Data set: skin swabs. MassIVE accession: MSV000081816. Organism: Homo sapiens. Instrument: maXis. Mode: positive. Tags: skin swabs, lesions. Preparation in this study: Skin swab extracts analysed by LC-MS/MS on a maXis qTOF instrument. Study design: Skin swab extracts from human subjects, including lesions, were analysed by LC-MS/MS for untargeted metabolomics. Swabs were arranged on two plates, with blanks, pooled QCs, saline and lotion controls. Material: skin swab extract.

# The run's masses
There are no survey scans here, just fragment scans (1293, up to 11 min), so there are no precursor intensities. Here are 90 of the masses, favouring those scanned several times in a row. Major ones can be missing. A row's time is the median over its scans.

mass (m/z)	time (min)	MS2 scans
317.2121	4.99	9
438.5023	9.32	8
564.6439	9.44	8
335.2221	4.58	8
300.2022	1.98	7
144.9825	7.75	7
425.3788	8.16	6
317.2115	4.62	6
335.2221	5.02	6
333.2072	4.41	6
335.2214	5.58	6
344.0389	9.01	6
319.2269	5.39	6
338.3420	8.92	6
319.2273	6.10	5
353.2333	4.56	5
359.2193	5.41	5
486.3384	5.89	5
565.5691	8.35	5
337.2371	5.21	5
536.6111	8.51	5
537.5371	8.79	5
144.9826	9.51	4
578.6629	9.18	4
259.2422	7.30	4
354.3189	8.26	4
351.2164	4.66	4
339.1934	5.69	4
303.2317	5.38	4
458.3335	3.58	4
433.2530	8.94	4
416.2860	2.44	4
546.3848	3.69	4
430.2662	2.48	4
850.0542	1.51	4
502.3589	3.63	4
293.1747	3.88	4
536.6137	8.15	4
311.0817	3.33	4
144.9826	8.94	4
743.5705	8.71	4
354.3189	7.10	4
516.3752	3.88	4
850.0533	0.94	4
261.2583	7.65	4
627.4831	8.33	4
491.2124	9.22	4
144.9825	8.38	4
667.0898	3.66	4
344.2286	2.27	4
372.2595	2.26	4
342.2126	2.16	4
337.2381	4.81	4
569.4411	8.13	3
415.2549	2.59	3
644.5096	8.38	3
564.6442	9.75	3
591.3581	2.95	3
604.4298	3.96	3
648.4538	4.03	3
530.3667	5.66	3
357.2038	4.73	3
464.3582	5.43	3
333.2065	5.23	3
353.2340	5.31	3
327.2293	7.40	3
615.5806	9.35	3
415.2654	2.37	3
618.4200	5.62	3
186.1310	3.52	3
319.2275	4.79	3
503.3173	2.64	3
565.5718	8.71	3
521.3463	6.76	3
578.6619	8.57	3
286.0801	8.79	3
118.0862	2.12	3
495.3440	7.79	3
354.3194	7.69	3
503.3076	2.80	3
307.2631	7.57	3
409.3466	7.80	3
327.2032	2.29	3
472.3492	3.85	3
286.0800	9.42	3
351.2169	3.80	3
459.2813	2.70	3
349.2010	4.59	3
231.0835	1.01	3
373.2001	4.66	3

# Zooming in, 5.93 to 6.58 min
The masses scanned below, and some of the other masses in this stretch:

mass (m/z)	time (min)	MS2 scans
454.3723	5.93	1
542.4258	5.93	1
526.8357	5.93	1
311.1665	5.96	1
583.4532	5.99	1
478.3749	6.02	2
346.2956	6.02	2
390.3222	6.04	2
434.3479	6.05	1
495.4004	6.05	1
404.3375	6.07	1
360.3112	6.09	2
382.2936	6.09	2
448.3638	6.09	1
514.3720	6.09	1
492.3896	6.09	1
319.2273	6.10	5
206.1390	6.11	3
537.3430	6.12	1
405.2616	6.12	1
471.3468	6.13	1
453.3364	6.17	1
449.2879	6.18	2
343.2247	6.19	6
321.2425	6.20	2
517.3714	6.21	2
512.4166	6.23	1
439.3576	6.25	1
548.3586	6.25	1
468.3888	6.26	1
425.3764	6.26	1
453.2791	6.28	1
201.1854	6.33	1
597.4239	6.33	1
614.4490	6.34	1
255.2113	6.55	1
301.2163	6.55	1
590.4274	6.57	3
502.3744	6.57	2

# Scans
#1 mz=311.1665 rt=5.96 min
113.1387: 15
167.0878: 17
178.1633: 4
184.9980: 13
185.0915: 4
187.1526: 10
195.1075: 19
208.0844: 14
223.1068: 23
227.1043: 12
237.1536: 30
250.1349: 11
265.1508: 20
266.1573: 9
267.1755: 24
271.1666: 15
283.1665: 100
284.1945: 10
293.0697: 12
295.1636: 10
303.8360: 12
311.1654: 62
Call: Best ion formula, uncertain: C20H23O3+. A better scan would help confirm this.

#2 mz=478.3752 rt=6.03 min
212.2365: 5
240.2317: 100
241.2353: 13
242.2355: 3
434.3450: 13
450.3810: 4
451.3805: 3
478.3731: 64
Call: Best ion formula, uncertain: C25H52NO7+.
Assigned peaks: 212.2365 C14H30N+; 240.2317 C15H30NO+; 434.3450 C23H48NO6+ loss of C2H4O; 478.3731 C25H52NO7+ (precursor)
Ranked candidates for C25H51NO7 [M+H]+: CCCCCCCCCCCCN(C=O)CCOCCOCCOCCOCCOCCO (in silico), p=0.20; not listed, p=0.80

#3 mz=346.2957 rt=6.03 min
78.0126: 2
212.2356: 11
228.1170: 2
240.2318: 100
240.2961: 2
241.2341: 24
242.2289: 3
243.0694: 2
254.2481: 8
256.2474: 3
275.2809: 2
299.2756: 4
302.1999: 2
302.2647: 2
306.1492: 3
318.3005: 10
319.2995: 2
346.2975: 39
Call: Mass differences fit CO to 318.3005. Ranked ion formulas (unconfirmed): C19H40NO4+, score 0.24. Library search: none.

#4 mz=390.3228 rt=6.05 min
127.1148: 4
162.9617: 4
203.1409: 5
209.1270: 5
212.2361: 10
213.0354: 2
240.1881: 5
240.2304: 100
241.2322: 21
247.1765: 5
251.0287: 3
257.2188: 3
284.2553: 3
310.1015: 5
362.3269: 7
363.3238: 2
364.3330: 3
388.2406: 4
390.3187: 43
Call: C21H44NO5+; most likely C21H43NO5 as [M+H]+. No structure assigned.
Assigned peaks: 203.1409 C14H19O+; 212.2361 C14H30N+; 240.2304 C15H30NO+; 362.3269 C20H44NO4+ loss of CO; 390.3187 C21H44NO5+ (precursor)
Ranked candidates for C21H43NO5 [M+H]+: CCCCCCCCCCCCN(C=O)CCOCCOCCOCCO (in silico), p=0.23; not listed, p=0.77

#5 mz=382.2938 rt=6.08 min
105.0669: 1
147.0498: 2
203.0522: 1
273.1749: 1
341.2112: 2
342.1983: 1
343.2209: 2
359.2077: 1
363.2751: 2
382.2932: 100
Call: Best ion formula, uncertain: C20H41NNaO4+. This ion alone may not settle the call.

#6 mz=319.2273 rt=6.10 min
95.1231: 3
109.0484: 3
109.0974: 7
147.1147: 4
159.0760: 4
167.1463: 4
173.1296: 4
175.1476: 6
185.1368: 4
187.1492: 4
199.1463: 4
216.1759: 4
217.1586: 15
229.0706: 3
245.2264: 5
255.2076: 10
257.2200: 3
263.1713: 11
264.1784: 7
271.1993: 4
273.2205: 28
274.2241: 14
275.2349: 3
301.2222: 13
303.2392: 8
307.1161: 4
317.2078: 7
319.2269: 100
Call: Composition C20H31O3+; not identified further.

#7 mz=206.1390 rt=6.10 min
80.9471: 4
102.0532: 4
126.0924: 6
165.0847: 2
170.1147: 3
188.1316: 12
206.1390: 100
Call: Composition C9H20NO4+; not identified further. A better scan would help confirm this.

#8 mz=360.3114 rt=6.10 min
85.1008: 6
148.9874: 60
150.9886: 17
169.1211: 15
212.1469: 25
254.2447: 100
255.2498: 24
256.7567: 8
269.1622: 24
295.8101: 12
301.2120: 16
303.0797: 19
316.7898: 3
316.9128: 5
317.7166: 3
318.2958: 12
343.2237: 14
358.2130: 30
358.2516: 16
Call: Best ion formula, uncertain: C20H42NO4+. A better scan would help confirm this. Much of the strong signal is not assigned to this ion.

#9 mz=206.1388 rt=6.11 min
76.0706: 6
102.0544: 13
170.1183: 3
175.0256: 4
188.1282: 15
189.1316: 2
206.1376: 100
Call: [M+H]+ of C9H19NO4: Dexpanthenol, CC(C)(CO)C(O)C(=O)NCCCO, or an isomer much like it.
Assigned peaks: 102.0544 C4H8NO2+; 170.1183 C9H16NO2+ loss of 2 H2O; 188.1282 C9H18NO3+ loss of H2O; 206.1376 C9H20NO4+ (precursor)
Ranked candidates for C9H19NO4 [M+H]+: Dexpanthenol, CC(C)(CO)C(O)C(=O)NCCCO, p=0.45; not listed, p=0.55

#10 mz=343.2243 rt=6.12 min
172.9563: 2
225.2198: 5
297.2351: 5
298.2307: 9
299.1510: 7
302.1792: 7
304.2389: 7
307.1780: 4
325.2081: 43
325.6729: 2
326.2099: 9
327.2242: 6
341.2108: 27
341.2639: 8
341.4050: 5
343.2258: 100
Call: Best ion formula, uncertain: C20H32NaO3+. A better scan would help confirm this.

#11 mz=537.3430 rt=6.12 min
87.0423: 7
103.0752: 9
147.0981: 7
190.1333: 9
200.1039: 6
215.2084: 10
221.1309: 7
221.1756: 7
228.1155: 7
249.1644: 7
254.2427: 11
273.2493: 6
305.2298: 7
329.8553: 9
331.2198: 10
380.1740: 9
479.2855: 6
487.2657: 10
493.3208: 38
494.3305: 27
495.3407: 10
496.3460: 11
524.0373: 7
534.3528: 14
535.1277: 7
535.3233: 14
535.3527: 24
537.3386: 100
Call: Low-mass fragments fit 87.0423 C4H7O2+. Formula: undetermined. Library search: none.

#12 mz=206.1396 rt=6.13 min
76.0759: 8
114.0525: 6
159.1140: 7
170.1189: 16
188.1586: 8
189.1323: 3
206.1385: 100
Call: [M+H]+ of C9H19NO4; best candidate, uncertain: Dexpanthenol, CC(C)(CO)C(O)C(=O)NCCCO.

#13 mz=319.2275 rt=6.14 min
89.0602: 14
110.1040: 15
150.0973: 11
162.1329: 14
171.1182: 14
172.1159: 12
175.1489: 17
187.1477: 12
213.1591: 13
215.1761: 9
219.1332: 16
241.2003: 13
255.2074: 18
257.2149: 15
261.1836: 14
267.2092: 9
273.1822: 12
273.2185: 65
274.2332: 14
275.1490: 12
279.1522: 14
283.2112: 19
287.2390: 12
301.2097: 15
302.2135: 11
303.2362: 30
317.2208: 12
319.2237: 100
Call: C20H31O3+; most likely C20H30O3 as [M+H]+. No structure assigned.

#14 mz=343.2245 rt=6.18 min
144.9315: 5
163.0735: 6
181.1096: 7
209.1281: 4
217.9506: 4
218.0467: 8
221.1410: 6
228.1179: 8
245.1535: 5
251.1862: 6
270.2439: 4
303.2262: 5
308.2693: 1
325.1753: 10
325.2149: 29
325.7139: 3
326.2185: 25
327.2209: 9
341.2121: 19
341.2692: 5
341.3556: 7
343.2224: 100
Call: Best ion formula, uncertain: C22H31O3+. A better scan would help confirm this.

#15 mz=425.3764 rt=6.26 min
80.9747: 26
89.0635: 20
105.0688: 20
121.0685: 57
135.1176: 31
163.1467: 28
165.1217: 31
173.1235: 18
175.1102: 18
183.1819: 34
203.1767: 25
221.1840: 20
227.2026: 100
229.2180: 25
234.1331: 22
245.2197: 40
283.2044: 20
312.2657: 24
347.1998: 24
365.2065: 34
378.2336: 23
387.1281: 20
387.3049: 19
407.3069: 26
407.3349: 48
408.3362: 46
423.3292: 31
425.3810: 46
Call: Low-mass fragments fit 165.1217 C6H17N2O3+, 135.1176 C10H15+. Formula: undetermined. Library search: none.

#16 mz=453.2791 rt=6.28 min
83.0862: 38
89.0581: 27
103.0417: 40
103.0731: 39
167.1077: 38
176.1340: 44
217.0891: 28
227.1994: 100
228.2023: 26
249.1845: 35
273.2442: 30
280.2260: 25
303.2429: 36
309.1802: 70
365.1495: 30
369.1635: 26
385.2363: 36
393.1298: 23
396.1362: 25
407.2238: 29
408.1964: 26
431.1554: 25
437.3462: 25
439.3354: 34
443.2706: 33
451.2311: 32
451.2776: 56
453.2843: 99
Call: Low-mass fragments fit 89.0581 C4H9O2+, 83.0862 C6H11+. Formula: undetermined. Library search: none.

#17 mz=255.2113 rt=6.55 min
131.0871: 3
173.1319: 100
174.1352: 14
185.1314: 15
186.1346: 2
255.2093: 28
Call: Composition C19H27+; not identified further. Possibly formed in the source.
Assigned peaks: 173.1319 C13H17+ loss of C6H10; 185.1314 C14H17+ loss of C5H10; 255.2093 C19H27+ (precursor)

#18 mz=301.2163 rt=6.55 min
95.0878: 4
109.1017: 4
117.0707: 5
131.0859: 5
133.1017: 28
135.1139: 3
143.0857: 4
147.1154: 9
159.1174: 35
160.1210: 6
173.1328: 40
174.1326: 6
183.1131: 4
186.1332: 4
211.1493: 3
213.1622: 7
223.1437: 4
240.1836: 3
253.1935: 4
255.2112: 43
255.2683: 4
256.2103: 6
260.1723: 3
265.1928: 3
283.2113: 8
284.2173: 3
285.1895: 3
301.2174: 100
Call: Composition C20H29O2+; not identified further.
Assigned peaks: 109.1017 C8H13+; 117.0707 C9H9+; 131.0859 C10H11+; 133.1017 C10H13+; 143.0857 C11H11+; 147.1154 C11H15+; 159.1174 C12H15+; 173.1328 C13H17+; 211.1493 C16H19+ loss of C4H10O2; 213.1622 C16H21+ loss of C4H8O2; 253.1935 C19H25+ loss of CH4O2; 255.2112 C19H27+ loss of CH2O2; 265.1928 C20H25+ loss of 2 H2O; 301.2174 C20H29O2+ (precursor)

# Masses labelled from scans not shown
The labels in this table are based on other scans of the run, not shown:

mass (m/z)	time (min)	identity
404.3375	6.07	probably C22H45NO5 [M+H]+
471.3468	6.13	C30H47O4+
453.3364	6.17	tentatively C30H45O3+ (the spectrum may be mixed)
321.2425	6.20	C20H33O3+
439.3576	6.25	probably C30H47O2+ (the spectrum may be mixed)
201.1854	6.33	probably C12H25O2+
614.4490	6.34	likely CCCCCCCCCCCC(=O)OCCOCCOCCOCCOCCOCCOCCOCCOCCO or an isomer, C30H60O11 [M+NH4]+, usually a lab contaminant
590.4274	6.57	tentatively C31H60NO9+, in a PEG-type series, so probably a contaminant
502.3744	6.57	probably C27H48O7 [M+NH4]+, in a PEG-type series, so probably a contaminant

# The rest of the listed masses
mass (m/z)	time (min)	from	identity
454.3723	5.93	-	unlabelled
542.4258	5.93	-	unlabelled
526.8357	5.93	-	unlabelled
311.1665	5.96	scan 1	tentatively C20H23O3+
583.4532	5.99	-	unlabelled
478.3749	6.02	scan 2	tentatively C25H52NO7+
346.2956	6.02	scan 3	unlabelled
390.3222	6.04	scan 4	probably C21H43NO5 [M+H]+
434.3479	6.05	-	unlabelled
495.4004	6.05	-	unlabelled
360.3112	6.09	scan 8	tentatively C20H42NO4+ (the spectrum may be mixed)
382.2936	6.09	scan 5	tentatively C20H41NNaO4+
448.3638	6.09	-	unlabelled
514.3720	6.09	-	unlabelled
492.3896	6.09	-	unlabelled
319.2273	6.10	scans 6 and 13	probably C20H30O3 [M+H]+
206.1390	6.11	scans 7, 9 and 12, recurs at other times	Dexpanthenol or an isomer, C9H19NO4 [M+H]+ (perhaps background, or a peak's tail)
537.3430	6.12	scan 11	unlabelled
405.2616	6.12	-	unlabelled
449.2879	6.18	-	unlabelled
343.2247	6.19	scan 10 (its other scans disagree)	tentatively C20H32NaO3+
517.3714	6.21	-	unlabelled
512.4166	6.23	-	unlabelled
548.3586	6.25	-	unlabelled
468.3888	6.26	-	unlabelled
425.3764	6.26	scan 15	unlabelled
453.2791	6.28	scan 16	unlabelled
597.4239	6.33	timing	probably [M+H]+ of the molecule that gives 614.4490 (likely CCCCCCCCCCCC(=O)OCCOCCOCCOCCOCCOCCOCCOCCOCCO or an isomer), usually a lab contaminant
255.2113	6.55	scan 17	C19H27+
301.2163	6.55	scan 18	C20H29O2+

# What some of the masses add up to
- At 6.34 min, 2 masses probably come from one molecule, likely CCCCCCCCCCCC(=O)OCCOCCOCCOCCOCCOCCOCCOCCOCCO or an isomer (C30H60O11), usually a lab contaminant: 614.4490 [M+NH4]+ and 597.4239 [M+H]+.